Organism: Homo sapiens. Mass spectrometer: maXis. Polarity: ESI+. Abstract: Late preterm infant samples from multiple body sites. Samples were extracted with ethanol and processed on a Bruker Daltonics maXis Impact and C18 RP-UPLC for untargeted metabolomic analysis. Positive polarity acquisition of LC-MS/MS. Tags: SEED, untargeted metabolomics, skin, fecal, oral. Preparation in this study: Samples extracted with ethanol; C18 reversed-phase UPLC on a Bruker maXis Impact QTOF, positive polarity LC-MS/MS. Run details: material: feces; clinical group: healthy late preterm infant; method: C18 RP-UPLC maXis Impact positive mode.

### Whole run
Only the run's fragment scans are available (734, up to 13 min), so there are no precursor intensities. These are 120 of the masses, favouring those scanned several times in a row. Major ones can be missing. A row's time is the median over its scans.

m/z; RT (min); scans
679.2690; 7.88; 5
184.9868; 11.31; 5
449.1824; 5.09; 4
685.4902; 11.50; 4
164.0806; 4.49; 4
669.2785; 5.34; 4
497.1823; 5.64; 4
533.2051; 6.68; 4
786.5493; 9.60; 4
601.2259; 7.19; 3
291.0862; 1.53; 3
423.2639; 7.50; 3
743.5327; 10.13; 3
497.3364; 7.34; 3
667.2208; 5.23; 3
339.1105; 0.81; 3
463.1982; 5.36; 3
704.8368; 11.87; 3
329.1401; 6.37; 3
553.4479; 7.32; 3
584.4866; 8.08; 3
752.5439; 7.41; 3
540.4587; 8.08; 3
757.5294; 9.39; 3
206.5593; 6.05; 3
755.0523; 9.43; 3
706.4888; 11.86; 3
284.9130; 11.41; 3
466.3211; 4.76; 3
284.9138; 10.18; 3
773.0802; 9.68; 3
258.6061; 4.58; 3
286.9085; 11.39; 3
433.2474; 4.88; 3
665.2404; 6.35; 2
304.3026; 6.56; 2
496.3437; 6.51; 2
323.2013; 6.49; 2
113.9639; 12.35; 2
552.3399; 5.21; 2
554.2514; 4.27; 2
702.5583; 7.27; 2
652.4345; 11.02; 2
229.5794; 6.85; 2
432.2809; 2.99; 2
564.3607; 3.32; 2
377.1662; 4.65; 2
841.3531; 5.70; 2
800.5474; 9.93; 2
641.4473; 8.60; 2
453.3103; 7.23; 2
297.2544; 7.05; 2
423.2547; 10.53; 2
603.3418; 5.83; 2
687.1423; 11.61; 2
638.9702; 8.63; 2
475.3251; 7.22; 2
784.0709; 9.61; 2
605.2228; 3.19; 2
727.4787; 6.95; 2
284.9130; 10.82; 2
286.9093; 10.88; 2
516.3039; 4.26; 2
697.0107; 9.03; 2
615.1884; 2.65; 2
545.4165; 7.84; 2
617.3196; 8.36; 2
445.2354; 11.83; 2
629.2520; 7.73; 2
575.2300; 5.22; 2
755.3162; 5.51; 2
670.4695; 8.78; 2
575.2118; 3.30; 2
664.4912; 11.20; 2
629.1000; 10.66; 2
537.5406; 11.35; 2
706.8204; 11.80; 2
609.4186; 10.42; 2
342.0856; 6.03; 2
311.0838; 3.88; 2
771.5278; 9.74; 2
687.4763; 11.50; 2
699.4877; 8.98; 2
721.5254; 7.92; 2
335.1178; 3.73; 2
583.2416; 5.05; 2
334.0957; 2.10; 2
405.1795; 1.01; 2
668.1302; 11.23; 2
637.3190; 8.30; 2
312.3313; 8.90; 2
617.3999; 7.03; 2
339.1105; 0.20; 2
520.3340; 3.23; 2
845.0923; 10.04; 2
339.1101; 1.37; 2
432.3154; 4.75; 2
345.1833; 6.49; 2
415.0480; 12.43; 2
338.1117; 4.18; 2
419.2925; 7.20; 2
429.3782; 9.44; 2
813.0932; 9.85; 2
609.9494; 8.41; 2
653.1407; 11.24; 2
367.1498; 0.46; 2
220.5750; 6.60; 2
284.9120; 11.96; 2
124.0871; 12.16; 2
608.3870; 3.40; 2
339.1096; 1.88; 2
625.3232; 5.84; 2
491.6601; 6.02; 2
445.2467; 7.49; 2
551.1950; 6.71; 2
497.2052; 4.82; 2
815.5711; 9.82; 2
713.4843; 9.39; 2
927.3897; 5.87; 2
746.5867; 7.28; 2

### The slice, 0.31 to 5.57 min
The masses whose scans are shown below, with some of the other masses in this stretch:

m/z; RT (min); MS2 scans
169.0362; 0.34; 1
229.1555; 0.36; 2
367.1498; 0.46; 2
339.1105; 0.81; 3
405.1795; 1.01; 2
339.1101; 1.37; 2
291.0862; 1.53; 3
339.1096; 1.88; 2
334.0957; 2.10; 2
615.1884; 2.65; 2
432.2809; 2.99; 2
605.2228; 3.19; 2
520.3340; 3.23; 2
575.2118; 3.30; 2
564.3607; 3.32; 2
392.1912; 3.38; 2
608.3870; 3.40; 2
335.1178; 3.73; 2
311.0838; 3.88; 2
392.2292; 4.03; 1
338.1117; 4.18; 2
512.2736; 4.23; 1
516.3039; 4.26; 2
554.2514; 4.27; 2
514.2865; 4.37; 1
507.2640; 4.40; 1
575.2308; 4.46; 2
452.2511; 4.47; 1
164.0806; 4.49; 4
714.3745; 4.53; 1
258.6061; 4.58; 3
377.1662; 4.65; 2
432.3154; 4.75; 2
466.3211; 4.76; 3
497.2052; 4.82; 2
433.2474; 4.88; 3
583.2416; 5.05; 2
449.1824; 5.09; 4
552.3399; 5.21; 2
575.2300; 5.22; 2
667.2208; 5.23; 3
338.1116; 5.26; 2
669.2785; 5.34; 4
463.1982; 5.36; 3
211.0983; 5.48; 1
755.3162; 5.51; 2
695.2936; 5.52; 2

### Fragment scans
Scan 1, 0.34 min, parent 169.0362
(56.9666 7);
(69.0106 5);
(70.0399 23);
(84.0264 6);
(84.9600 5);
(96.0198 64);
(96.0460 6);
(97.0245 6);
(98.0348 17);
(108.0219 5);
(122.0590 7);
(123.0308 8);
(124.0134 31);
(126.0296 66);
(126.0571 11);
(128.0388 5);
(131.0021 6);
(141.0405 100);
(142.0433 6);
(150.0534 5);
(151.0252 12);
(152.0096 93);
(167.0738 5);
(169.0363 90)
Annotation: Losses: H2O (water) to 151.0252, CO (carbon monoxide) to 141.0405. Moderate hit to Uric acid, O=c1[nH]c(=O)c2[nH]c(=O)[nH]c2[nH]1; C5H4N4O3 as [M+H]+. The formula is firmer than the structure.

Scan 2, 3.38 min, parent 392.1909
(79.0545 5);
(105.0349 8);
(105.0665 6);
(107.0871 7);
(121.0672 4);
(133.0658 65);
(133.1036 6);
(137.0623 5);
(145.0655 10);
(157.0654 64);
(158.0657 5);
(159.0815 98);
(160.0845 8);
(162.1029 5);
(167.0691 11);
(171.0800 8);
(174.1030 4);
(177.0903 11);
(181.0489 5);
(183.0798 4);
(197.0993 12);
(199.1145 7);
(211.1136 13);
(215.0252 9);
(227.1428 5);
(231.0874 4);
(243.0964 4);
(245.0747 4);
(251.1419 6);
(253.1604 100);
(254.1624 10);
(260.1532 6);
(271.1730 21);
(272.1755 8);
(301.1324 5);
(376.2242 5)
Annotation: Peaks explained: 253.1604 C18H21O+, 159.0815 C11H11O+. Composition C21H30NO4S+; not identified further. Likely class: Steroids and steroid derivatives.

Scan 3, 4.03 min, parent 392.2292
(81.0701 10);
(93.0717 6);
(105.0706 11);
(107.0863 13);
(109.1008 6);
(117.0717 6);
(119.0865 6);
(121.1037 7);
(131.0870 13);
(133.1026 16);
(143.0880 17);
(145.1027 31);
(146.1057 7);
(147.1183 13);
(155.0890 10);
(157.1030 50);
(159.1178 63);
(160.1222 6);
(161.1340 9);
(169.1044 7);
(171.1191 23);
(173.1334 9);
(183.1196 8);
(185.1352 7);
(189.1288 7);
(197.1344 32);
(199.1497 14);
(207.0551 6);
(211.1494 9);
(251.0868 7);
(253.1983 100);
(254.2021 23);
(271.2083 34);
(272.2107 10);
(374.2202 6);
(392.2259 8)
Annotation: Peaks explained: 197.1344 C15H17+, 159.1178 C12H15+, 157.1030 C12H13+, 145.1027 C11H13+. Tentative composition C22H34NO3S+.

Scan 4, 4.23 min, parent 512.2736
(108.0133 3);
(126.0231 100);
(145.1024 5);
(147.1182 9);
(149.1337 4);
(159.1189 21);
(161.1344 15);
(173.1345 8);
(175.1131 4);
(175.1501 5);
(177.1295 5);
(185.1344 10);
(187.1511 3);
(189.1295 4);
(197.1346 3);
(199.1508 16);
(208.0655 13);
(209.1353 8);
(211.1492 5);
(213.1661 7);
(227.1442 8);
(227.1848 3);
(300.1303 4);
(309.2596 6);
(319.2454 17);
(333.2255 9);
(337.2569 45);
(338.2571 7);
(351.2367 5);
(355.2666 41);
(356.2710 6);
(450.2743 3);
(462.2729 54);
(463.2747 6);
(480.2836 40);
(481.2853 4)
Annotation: Fragments: 208.0655 C7H14NO4S+, 185.1344 C14H17+, 161.1344 C12H17+, 159.1189 C12H15+, 147.1182 C11H15+, 126.0231 C2H8NO3S+. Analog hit: taurohyocholic acid | CC(CCC(=O)NCCS(=O)(=O)O)C1CCC2C3C(O)C(O)C4CC(O)CCC4(C)C3CCC12C | [M+H-H2O]+ | delta +13.9793 | +O -H2. That gives C26H42NO7S+. Suggests CH2 oxidized to a carbonyl.

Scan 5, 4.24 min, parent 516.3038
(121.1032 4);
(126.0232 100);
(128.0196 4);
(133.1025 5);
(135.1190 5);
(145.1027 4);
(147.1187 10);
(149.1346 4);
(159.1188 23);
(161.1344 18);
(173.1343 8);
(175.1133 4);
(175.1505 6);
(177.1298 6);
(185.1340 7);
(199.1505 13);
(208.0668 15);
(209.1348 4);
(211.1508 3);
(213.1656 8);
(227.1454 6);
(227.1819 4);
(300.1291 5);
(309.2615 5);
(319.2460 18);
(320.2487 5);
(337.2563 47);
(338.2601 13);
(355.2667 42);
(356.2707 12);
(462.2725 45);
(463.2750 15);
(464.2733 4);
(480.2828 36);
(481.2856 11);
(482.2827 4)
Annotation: Fragment formulas: 159.1188 C12H15+, 126.0232 C2H8NO3S+. [M+H]+ of taurohyocholic acid (C26H45NO7S); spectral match. CC(CCC(=O)NCCS(=O)(=O)O)C1CCC2C3C(O)C(O)C4CC(O)CCC4(C)C3CCC12C

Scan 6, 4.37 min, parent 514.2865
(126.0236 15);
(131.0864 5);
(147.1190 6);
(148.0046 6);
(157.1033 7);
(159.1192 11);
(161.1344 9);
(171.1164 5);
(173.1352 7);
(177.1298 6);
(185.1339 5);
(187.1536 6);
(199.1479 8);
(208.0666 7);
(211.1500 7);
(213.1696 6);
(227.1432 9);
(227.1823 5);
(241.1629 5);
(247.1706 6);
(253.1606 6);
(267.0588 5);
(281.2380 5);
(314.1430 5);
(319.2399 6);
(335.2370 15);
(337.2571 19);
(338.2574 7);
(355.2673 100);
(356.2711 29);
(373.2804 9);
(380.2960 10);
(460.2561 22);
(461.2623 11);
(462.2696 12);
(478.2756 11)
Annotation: Peaks explained: 460.2561 C26H38NO4S+, 335.2370 C24H31O+, 126.0236 C2H8NO3S+. Likely formula C26H43NO7S ([M+H]+, ion C26H44NO7S+).
Ranked candidates for C26H43NO7S [M+H]+:
7-oxo-taurodeoxycholate, CC(CCC(=O)NCCS(=O)(=O)O)C1CCC2C3C(=O)CC4CC(O)CCC4(C)C3CC(O)C12C: 0.09
CC(CCC(=O)NCCS(=O)(=O)O)C1CCC23C4C(CC(O)C12C)C1(C)CCC(O)CC1CC43O: 0.03
other: 0.88

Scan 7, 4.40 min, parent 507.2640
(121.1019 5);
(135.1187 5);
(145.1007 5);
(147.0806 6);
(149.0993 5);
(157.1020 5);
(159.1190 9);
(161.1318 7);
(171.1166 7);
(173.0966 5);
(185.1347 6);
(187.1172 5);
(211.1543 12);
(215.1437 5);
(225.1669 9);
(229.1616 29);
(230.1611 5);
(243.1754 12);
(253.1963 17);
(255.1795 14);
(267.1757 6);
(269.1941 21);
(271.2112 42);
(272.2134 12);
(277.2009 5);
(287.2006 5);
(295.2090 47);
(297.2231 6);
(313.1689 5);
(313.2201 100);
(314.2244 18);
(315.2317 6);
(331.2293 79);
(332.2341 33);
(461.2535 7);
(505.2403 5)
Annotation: Likely formula C27H38O9 ([M+H]+, ion C27H39O9+).
Ranked candidates for C27H38O9 [M+H]+:
11-Hydroxyprogesterone 11-glucuronide, CC(=O)C1CCC2C3CCC4=CC(=O)CCC4(C)C3C(OC3OC(C(=O)O)C(O)C(O)C3O)CC12C: 0.47
CC(=O)C1(OC2OC(C(=O)O)C(O)C(O)C2O)CCC2C3CCC4=CC(=O)CCC4(C)C3CCC21C (in silico): 0.03
other: 0.50

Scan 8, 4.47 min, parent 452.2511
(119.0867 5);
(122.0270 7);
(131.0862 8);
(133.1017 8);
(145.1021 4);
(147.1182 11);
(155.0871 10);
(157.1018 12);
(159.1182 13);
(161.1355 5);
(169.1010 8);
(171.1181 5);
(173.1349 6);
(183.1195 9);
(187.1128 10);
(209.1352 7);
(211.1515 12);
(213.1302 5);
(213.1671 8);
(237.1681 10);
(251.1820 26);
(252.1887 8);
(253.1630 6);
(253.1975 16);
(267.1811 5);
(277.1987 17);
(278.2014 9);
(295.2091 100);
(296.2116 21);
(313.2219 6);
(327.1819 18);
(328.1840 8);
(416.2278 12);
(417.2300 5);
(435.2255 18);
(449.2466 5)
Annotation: Fragment formulas: 435.2255 C24H35O5S+, 416.2278 C24H34NO3S+, 327.1819 C21H27OS+, 159.1182 C12H15+. Likely formula C24H37NO5S ([M+H]+, ion C24H38NO5S+).

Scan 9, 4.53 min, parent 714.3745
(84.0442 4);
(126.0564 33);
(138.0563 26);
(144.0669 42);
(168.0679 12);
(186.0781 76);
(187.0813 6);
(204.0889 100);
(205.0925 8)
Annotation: Composition C35H56NO14+; not identified further.

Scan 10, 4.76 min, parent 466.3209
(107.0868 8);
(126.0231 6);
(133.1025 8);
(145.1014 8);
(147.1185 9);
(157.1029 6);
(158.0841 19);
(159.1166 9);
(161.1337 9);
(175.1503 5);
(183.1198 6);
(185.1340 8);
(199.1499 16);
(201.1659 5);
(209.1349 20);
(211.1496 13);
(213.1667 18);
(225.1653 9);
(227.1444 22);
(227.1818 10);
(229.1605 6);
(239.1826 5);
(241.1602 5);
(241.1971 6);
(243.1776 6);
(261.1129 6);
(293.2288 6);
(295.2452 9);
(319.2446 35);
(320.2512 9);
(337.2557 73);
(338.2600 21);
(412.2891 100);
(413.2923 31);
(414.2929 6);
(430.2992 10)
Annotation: Assigned product ions: 412.2891 C26H38NO3+, 337.2557 C24H33O+, 319.2446 C24H31+, 227.1444 C16H19O+. Neutral formula C26H43NO6 ([M+H]+); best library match glycocholic acid, SMILES CC(CCC(=O)NCC(=O)O)C1CCC2C3C(O)CC4CC(O)CCC4(C)C3CC(O)C12C. The spectrum does not separate it from glycohyocholic acid (CC(CCC(=O)NCC(=O)O)C1CCC2C3C(O)C(O)C4CC(O)CCC4(C)C3CCC12C).

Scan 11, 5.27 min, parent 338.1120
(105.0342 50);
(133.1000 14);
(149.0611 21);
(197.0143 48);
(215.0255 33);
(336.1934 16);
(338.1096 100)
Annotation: Tentative composition C18H18NaO5+. What was isolated is the M+1 isotope of that ion.

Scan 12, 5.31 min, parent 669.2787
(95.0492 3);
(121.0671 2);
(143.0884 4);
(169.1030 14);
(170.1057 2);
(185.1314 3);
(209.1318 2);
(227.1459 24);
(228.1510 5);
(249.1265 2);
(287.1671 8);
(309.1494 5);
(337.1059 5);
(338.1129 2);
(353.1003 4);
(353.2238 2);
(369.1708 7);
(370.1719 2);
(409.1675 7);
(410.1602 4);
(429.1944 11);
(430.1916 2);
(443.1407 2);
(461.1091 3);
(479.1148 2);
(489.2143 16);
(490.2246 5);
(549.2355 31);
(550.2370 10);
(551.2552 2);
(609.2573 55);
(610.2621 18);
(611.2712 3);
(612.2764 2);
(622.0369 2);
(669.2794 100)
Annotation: Fragments: 489.2143 C24H34NaO9+, 227.1459 C16H19O+. Tentative composition C30H46NaO15+.

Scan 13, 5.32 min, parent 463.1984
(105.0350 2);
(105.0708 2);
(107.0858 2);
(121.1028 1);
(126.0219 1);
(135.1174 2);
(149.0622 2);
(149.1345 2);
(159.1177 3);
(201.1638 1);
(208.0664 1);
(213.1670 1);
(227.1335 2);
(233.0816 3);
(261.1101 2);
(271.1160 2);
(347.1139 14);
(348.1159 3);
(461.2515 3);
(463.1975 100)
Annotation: Peaks explained: 347.1139 C16H20NaO7+, 159.1177 C12H15+, 135.1174 C10H15+, 105.0708 C8H9+. Likely formula C22H32O9 ([M+Na]+, ion C22H32NaO9+).

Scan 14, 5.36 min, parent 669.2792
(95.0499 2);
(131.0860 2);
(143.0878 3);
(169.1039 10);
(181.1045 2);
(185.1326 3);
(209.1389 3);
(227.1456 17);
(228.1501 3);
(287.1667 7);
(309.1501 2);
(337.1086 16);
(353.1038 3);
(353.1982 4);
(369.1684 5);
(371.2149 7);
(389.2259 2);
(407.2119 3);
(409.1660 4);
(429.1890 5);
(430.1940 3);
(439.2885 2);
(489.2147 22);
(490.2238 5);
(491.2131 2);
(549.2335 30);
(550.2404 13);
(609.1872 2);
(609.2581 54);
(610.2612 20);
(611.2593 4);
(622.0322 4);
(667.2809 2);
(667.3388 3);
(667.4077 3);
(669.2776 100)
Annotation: Likely formula C30H46O15 ([M+Na]+, ion C30H46NaO15+). A better scan would help confirm this.

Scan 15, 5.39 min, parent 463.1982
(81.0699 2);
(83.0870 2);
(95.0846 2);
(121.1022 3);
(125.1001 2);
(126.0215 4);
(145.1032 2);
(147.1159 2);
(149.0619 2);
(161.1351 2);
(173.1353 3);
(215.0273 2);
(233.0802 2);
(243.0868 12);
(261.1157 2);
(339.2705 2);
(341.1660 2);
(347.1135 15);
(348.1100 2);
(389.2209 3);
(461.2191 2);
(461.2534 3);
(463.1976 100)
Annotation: Tentative composition C22H32NaO9+. A better scan would help confirm this.

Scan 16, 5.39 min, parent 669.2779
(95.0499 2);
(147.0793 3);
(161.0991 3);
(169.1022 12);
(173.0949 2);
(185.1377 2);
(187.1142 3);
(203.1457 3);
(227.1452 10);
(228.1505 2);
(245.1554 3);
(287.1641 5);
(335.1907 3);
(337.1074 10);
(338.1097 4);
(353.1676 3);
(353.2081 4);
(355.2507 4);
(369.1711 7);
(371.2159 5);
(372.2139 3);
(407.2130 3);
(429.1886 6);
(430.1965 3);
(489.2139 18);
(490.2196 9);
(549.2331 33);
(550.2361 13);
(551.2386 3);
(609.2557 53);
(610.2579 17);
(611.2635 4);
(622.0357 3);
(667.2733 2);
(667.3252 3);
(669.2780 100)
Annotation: Likely formula C30H46O15 ([M+Na]+, ion C30H46NaO15+). A better scan would help confirm this.

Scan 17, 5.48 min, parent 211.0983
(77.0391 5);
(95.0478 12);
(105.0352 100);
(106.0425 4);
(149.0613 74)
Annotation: Peaks explained: 149.0613 C9H9O2+, 105.0352 C7H5O+. Likely 2-(2-Hydroxyethoxy)ethyl benzoate, O=C(OCCOCCO)c1ccccc1 (C11H14O4, [M+H]+).
Ranked candidates for C11H14O4 [M+H]+:
2-(2-Hydroxyethoxy)ethyl benzoate, O=C(OCCOCCO)c1ccccc1: 0.75
other: 0.25

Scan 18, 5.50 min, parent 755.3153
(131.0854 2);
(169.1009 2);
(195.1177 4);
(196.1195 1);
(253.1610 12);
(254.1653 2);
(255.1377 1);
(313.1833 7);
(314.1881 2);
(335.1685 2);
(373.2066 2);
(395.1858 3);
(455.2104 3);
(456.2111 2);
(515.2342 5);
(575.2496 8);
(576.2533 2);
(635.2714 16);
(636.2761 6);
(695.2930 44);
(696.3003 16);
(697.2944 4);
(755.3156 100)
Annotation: Fragments: 313.1833 C20H25O3+, 253.1610 C18H21O+. Tentative composition C34H52NaO17+.

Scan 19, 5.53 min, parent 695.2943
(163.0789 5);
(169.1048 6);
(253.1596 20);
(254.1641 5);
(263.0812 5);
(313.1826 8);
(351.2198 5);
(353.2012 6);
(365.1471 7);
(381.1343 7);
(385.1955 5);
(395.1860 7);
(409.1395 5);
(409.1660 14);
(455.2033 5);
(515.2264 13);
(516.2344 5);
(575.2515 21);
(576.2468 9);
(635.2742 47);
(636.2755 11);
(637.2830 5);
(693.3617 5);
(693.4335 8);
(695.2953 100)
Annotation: Likely formula C32H48O15 ([M+Na]+, ion C32H48NaO15+). A better scan would help confirm this.

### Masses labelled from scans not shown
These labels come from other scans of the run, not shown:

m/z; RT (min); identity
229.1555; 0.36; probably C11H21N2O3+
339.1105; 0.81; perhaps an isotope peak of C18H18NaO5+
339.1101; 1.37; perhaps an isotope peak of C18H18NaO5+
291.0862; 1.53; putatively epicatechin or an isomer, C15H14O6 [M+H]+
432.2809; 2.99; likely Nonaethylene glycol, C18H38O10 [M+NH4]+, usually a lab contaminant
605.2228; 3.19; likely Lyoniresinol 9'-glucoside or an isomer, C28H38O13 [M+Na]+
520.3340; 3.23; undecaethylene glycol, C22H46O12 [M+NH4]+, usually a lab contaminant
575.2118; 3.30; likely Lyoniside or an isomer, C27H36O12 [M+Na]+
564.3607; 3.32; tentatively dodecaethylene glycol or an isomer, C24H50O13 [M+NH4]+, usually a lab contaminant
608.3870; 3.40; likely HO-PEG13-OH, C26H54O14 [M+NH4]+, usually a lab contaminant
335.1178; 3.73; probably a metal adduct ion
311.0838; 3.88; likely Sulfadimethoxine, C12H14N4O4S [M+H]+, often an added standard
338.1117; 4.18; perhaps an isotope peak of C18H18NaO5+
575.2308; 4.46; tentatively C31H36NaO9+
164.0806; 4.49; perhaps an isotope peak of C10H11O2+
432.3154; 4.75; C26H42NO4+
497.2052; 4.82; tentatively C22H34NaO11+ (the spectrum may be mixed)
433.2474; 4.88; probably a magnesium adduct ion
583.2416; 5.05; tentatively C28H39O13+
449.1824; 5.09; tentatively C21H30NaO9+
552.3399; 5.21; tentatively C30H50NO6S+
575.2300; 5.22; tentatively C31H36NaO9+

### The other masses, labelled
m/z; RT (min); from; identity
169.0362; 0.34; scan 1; tentatively Uric acid or an isomer, C5H4N4O3 [M+H]+
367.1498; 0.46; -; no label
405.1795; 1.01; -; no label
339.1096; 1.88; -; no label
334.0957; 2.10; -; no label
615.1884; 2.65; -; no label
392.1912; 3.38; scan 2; C21H30NO4S+
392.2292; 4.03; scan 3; tentatively C22H34NO3S+
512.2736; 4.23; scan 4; C26H42NO7S+
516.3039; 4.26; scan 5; putatively taurohyocholic acid, C26H45NO7S [M+H]+
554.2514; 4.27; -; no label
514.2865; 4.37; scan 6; probably C26H43NO7S [M+H]+
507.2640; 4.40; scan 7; probably C27H38O9 [M+H]+
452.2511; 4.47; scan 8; probably C24H37NO5S [M+H]+
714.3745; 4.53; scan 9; C35H56NO14+
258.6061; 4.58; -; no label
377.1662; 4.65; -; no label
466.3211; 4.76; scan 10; putatively glycocholic acid or an isomer, C26H43NO6 [M+H]+
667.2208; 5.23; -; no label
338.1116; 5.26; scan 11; perhaps an isotope peak of C18H18NaO5+
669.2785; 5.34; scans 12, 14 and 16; probably C30H46O15 [M+Na]+
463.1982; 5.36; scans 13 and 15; probably C22H32O9 [M+Na]+
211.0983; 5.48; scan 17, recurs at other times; likely 2-(2-Hydroxyethoxy)ethyl benzoate, C11H14O4 [M+H]+, usually a lab contaminant (perhaps background, or a peak's tail)
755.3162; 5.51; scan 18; tentatively C34H52NaO17+
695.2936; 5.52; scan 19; probably C32H48O15 [M+Na]+